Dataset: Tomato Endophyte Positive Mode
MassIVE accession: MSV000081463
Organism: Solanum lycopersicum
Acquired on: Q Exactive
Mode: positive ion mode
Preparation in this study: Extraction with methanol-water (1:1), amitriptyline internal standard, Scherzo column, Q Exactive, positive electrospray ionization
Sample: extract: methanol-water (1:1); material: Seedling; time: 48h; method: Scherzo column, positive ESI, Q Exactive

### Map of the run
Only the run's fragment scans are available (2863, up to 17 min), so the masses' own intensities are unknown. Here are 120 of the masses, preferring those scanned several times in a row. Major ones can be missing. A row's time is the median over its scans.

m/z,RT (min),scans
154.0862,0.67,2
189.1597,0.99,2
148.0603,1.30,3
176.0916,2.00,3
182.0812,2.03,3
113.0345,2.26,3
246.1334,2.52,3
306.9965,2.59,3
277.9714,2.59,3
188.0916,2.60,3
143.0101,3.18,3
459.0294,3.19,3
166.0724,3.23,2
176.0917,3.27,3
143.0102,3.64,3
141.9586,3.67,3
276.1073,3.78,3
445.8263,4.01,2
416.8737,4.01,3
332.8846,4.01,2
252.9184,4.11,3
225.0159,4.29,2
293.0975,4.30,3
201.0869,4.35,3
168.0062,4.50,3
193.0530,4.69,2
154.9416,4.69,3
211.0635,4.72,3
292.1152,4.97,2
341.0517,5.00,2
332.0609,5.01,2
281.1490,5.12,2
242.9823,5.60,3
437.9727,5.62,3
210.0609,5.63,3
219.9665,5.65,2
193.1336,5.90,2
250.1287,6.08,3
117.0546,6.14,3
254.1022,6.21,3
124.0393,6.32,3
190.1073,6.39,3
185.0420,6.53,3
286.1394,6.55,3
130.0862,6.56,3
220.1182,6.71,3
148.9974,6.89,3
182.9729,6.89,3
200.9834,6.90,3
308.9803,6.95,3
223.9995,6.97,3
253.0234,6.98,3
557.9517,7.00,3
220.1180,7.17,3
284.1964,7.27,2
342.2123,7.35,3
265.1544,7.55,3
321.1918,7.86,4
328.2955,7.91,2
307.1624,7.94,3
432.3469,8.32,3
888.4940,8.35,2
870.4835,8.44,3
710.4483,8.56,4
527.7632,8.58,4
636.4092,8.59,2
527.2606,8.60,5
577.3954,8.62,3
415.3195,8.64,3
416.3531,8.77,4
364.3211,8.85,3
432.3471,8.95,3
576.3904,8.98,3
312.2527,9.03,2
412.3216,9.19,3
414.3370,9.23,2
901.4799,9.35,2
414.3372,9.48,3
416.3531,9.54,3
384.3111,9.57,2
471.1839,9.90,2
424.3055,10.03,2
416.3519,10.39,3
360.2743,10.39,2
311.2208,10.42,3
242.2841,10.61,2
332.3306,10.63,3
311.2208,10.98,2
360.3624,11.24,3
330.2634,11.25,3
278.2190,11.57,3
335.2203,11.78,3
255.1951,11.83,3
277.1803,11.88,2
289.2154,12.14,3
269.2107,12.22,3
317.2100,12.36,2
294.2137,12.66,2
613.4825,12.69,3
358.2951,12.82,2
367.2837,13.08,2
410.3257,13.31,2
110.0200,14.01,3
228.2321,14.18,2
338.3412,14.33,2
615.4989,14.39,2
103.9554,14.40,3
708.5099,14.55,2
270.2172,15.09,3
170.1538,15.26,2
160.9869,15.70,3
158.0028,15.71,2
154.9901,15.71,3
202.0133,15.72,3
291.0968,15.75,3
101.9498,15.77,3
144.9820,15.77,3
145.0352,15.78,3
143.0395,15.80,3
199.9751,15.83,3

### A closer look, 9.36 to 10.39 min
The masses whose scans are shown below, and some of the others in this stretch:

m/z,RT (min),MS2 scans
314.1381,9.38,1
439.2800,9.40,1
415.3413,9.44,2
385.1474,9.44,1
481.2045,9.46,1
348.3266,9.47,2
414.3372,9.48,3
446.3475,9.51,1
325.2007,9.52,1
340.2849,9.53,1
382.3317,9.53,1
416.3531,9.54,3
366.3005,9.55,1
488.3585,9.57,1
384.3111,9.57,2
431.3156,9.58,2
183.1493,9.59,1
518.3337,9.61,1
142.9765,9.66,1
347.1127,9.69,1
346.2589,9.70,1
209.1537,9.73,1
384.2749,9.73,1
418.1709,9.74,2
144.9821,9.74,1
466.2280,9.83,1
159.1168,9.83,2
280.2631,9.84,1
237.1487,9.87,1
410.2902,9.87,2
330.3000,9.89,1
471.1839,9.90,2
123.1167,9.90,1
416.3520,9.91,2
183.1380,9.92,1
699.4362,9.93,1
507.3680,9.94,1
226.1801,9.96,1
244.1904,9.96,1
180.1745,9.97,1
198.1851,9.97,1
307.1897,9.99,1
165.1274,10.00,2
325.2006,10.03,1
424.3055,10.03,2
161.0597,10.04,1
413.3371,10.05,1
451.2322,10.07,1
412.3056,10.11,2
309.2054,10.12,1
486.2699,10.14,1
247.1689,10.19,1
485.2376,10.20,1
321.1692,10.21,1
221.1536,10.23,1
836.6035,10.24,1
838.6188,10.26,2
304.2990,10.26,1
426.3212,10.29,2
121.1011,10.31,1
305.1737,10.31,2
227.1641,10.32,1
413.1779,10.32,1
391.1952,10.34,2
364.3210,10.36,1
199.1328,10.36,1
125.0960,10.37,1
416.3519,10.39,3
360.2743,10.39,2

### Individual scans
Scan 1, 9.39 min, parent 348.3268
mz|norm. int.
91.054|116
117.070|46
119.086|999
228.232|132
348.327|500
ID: Ion formula C23H42NO+; adduct and structure open. Confidence 0.99. Class: Benzene and substituted derivatives.

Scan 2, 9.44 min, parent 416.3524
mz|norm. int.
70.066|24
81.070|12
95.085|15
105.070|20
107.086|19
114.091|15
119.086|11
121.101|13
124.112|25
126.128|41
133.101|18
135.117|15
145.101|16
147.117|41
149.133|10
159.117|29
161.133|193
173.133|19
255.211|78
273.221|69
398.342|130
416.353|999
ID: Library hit: Tomatidine; C27H45NO2; [M+H]+; CC1CCC2(NC1)OC1CC3C4CCC5CC(O)CCC5(C)C4CCC3(C)C1C2C. (Lipids and lipid-like molecules / Steroids and steroid derivatives)

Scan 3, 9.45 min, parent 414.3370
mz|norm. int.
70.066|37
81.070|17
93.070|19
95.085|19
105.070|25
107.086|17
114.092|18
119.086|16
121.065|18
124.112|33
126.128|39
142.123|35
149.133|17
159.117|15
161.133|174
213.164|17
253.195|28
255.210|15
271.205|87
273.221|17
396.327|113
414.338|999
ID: Ion C27H44NO2+, likely [M+H]+ of C27H43NO2; structure open. Confidence 0.97. Class: Steroids and steroid derivatives.

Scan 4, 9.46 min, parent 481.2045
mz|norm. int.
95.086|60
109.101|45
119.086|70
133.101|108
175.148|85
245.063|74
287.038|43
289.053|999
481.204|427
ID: Ion C22H34NaO10+, likely [M+Na]+ of C22H34O10; structure open. Confidence 0.98.

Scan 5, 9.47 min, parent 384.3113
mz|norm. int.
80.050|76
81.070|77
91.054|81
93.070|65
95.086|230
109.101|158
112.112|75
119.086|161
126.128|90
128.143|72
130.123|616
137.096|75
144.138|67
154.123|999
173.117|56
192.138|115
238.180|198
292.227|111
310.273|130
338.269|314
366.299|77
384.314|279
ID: Ion formula C22H42NO4+; adduct and structure open. Confidence 0.96.

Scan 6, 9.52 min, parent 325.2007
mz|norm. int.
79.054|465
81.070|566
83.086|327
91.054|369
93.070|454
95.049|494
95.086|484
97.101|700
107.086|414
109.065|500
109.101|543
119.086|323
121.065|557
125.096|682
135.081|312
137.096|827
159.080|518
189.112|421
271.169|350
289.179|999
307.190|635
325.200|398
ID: Ion C18H29O5+, likely [M+H]+ of C18H28O5; structure open. Confidence 0.71.

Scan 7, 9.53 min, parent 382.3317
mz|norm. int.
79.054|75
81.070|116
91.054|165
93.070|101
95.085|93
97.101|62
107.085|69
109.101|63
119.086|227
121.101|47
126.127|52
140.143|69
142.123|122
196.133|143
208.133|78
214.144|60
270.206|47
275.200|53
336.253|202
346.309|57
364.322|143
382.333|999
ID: Ion formula C23H44NO3+; adduct and structure open. Confidence 0.98.

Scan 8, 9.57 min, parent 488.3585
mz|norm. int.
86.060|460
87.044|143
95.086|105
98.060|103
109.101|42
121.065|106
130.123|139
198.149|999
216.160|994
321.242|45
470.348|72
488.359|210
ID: Ion formula probably C26H50NO7+. Confidence 0.74.

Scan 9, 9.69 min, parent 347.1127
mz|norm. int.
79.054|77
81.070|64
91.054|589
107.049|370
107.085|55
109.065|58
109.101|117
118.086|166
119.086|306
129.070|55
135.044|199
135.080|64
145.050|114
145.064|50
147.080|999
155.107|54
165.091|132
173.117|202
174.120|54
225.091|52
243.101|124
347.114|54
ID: Ion formula probably C18H19O7+. Confidence 0.54.

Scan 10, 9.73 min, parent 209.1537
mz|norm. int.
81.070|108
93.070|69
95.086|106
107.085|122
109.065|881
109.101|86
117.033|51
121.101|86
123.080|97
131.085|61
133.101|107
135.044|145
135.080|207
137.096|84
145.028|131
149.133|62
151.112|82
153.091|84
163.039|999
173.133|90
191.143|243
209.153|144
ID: Ion formula C13H21O2+; adduct and structure open. May be an in-source fragment. Confidence 1.00.

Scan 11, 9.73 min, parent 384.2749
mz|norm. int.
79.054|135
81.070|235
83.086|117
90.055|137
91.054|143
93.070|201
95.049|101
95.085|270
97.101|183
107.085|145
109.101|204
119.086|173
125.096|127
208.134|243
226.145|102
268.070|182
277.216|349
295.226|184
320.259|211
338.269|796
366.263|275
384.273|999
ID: Ion C21H38NO5+, likely [M+H]+ of C21H37NO5; structure open. Confidence 0.81.
Chance of each structure for C21H37NO5 [M+H]+: 18% CCCCCCCCC(=O)C(=O)CCCCCCCC(=O)NC(C)C(=O)O (in silico) | 82% not listed

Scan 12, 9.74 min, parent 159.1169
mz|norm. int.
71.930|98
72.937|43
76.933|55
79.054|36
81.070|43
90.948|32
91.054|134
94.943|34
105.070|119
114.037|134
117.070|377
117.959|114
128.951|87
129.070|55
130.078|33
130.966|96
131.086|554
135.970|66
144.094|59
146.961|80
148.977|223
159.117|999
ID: Ion formula probably C12H15+. May be an in-source fragment. Confidence 0.87.

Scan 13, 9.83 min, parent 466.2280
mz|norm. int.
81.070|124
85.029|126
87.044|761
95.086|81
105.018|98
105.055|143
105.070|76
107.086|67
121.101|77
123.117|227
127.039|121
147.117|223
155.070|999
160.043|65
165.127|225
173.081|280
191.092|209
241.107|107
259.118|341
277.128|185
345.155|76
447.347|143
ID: Tentatively CC(O)CC(=O)OC(C)CC(=O)OC(C)CC(=O)OC(C)CC(=O)OC(C)CC(=O)O or a related isomer (C20H32O11, [M+NH4]+). Confidence 0.50. Class: Carboxylic acids and derivatives.
Chance of each structure for C20H32O11 [M+NH4]+: 41% CC(O)CC(=O)OC(C)CC(=O)OC(C)CC(=O)OC(C)CC(=O)OC(C)CC(=O)O | 59% not listed

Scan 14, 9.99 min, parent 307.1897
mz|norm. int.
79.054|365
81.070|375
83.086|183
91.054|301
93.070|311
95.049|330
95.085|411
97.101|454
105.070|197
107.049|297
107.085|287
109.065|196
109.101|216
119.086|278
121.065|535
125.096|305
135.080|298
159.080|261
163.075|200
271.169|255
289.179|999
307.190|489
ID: Ion formula C18H27O4+; adduct and structure open. Confidence 1.00.

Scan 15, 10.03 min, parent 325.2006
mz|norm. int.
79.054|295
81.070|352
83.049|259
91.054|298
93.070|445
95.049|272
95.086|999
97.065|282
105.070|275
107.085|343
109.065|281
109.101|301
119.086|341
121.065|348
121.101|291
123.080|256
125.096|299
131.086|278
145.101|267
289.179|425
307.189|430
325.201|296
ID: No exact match. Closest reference: FA 18:2;O3 ([M+H-2H2O]+ 293.2111), shifted by +31.9898 (+O2). That gives C18H29O5+. Treat the relationship as a lead only.

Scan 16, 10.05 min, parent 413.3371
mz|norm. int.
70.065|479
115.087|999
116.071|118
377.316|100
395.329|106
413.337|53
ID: Ion C23H45N2O4+, likely [M+H]+ of C23H44N2O4; structure open. Confidence 0.95. Class: Carboxylic acids and derivatives.

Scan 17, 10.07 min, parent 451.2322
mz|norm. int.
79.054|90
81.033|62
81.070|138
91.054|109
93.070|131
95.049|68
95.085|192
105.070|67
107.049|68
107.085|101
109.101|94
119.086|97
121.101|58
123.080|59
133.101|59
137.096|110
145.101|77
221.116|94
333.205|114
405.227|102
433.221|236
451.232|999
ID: Level 4: C24H34O8 | [M+H]+.

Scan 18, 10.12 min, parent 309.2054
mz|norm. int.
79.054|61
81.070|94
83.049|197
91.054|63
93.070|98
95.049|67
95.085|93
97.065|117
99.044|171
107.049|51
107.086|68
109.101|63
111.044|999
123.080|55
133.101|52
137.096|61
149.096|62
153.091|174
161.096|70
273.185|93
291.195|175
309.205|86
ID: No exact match. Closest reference: FA 18:3;O2 ([M+H-H2O]+ 293.2111), shifted by +15.9949 (+O). That gives C18H29O4+. The scaffold is a hypothesis.

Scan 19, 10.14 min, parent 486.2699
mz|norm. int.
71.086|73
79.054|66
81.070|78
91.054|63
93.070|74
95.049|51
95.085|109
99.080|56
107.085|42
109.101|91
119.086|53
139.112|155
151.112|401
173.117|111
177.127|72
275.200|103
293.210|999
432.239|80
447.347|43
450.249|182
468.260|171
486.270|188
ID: Ion formula C24H40NO9+; adduct and structure open. Confidence 0.92.

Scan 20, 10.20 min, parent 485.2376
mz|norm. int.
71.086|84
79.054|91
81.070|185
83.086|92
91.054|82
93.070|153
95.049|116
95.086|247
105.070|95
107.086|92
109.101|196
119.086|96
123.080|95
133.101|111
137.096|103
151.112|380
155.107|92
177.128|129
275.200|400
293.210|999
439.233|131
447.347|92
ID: Ion formula C24H37O10+; adduct and structure open. Confidence 0.94.

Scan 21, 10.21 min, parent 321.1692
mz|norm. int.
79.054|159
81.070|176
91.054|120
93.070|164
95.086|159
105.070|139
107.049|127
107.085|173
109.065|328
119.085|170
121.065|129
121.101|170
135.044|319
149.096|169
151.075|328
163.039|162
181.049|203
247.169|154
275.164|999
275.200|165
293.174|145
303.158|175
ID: Ion formula C18H25O5+; adduct and structure open. Confidence 0.98.

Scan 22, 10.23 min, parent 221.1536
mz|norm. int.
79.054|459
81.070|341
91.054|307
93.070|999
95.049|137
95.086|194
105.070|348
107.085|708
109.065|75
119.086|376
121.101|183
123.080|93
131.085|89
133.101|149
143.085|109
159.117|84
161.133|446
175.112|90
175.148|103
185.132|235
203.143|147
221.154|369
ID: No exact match. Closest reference: Walleminone, C=C1CC(O)C(O)C(C)C(=O)CC2C1CC2(C)C ([M+H-H2O]+ 235.1693), shifted by -14.0157 (-CH2). That gives C14H21O2+. The link is tentative.

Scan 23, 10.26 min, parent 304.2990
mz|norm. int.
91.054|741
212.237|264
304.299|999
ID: Ion formula C21H38N+; adduct and structure open. Confidence 1.00. Class: Benzene and substituted derivatives.

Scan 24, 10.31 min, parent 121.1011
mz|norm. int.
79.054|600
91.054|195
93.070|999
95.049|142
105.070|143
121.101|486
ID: Ion formula C9H13+; adduct and structure open. Confidence 1.00.

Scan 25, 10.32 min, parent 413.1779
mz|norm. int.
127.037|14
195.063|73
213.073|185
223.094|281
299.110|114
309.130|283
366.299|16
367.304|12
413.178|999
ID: Ion C18H30NaO9+, likely [M+Na]+ of C18H30O9; structure open. Confidence 0.99. Class: Carboxylic acids and derivatives.
Chance of each structure for C18H30O9 [M+Na]+: 16% CCOC(=O)CC(C)OC(=O)CC(C)OC(=O)CC(C)OC(=O)CC(C)O (in silico) | 84% not listed

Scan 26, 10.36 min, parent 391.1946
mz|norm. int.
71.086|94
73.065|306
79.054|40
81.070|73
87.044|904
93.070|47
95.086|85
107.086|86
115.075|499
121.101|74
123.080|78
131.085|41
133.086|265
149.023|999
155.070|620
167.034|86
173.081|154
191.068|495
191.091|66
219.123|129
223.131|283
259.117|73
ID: Comes out with scan 25, and together they fit one molecule, C18H30O9, as [M+Na]+ there and [M+H]+ here. That would make the ion C18H31O9+.

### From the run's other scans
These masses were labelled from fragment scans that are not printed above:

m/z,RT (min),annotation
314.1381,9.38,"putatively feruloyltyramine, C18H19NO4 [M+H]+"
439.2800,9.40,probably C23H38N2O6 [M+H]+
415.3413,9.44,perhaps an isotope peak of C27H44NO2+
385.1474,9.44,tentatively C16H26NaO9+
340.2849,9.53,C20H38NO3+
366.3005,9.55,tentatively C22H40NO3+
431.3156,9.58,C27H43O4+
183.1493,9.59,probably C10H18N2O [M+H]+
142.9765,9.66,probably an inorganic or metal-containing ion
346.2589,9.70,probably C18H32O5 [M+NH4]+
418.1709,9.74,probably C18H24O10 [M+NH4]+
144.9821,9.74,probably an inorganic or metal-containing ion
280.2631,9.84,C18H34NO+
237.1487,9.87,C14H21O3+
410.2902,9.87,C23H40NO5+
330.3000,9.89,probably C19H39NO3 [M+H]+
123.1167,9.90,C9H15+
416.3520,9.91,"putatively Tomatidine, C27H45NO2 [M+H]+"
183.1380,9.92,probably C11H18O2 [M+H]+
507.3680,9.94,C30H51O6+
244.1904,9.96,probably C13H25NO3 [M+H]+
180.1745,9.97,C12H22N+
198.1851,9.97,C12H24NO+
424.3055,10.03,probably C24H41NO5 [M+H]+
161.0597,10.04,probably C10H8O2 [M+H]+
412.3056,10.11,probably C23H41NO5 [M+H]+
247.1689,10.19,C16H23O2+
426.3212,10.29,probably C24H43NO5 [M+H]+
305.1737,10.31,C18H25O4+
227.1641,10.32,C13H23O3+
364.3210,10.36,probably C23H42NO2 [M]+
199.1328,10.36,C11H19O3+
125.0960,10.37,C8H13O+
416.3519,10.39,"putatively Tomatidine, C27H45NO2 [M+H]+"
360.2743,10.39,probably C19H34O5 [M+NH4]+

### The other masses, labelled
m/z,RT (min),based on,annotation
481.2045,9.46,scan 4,probably C22H34O10 [M+Na]+
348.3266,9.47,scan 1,C23H42NO+
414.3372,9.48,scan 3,probably C27H43NO2 [M+H]+
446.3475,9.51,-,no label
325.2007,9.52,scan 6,probably C18H28O5 [M+H]+
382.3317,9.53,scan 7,C23H44NO3+
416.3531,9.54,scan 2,"putatively Tomatidine, C27H45NO2 [M+H]+"
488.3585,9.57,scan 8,tentatively C26H50NO7+
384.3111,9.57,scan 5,C22H42NO4+
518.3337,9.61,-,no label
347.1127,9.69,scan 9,tentatively C18H19O7+
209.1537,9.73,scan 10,C13H21O2+
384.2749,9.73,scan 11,probably C21H37NO5 [M+H]+
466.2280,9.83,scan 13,"tentatively CC(O)CC(=O)OC(C)CC(=O)OC(C)CC(=O)OC(C)CC(=O)OC(C)CC(=O)O or an isomer, C20H32O11 [M+NH4]+"
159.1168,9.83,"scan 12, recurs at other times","tentatively C12H15+ (perhaps background, or a peak's tail)"
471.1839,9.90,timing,probably [M+Na]+ of the molecule that gives 466.2280 (C20H32O11)
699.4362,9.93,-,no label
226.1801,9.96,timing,probably [M+H-H2O]+ of the molecule that gives 244.1904 (C13H25NO3)
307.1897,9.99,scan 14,C18H27O4+
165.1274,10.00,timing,probably [M+H-H2O]+ of the molecule that gives 183.1380 (C11H18O2)
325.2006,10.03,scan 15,C18H29O5+
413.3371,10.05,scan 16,probably C23H44N2O4 [M+H]+
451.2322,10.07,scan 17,probably C24H34O8 [M+H]+
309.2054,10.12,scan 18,C18H29O4+
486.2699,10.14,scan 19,C24H40NO9+
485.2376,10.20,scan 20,C24H37O10+
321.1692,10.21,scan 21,C18H25O5+
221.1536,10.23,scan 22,C14H21O2+
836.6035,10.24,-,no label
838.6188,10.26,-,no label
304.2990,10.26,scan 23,C21H38N+
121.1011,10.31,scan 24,C9H13+
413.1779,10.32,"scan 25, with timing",probably [M+Na]+ of the molecule that gives 391.1952 (C18H30O9)
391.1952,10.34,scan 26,probably C18H30O9 [M+H]+

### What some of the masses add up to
- At 9.83 min, 2 masses probably come from one molecule, tentatively CC(O)CC(=O)OC(C)CC(=O)OC(C)CC(=O)OC(C)CC(=O)OC(C)CC(=O)O or an isomer (C20H32O11): 466.2280 [M+NH4]+ and 471.1839 [M+Na]+.
- At 9.92 min, 2 masses probably come from one molecule, C11H18O2: 183.1380 [M+H]+ and 165.1274 [M+H-H2O]+.
- At 9.96 min, 2 masses probably come from one molecule, C13H25NO3: 244.1904 [M+H]+ and 226.1801 [M+H-H2O]+.
- At 10.34 min, 2 masses probably come from one molecule, C18H30O9: 391.1952 [M+H]+ and 413.1779 [M+Na]+.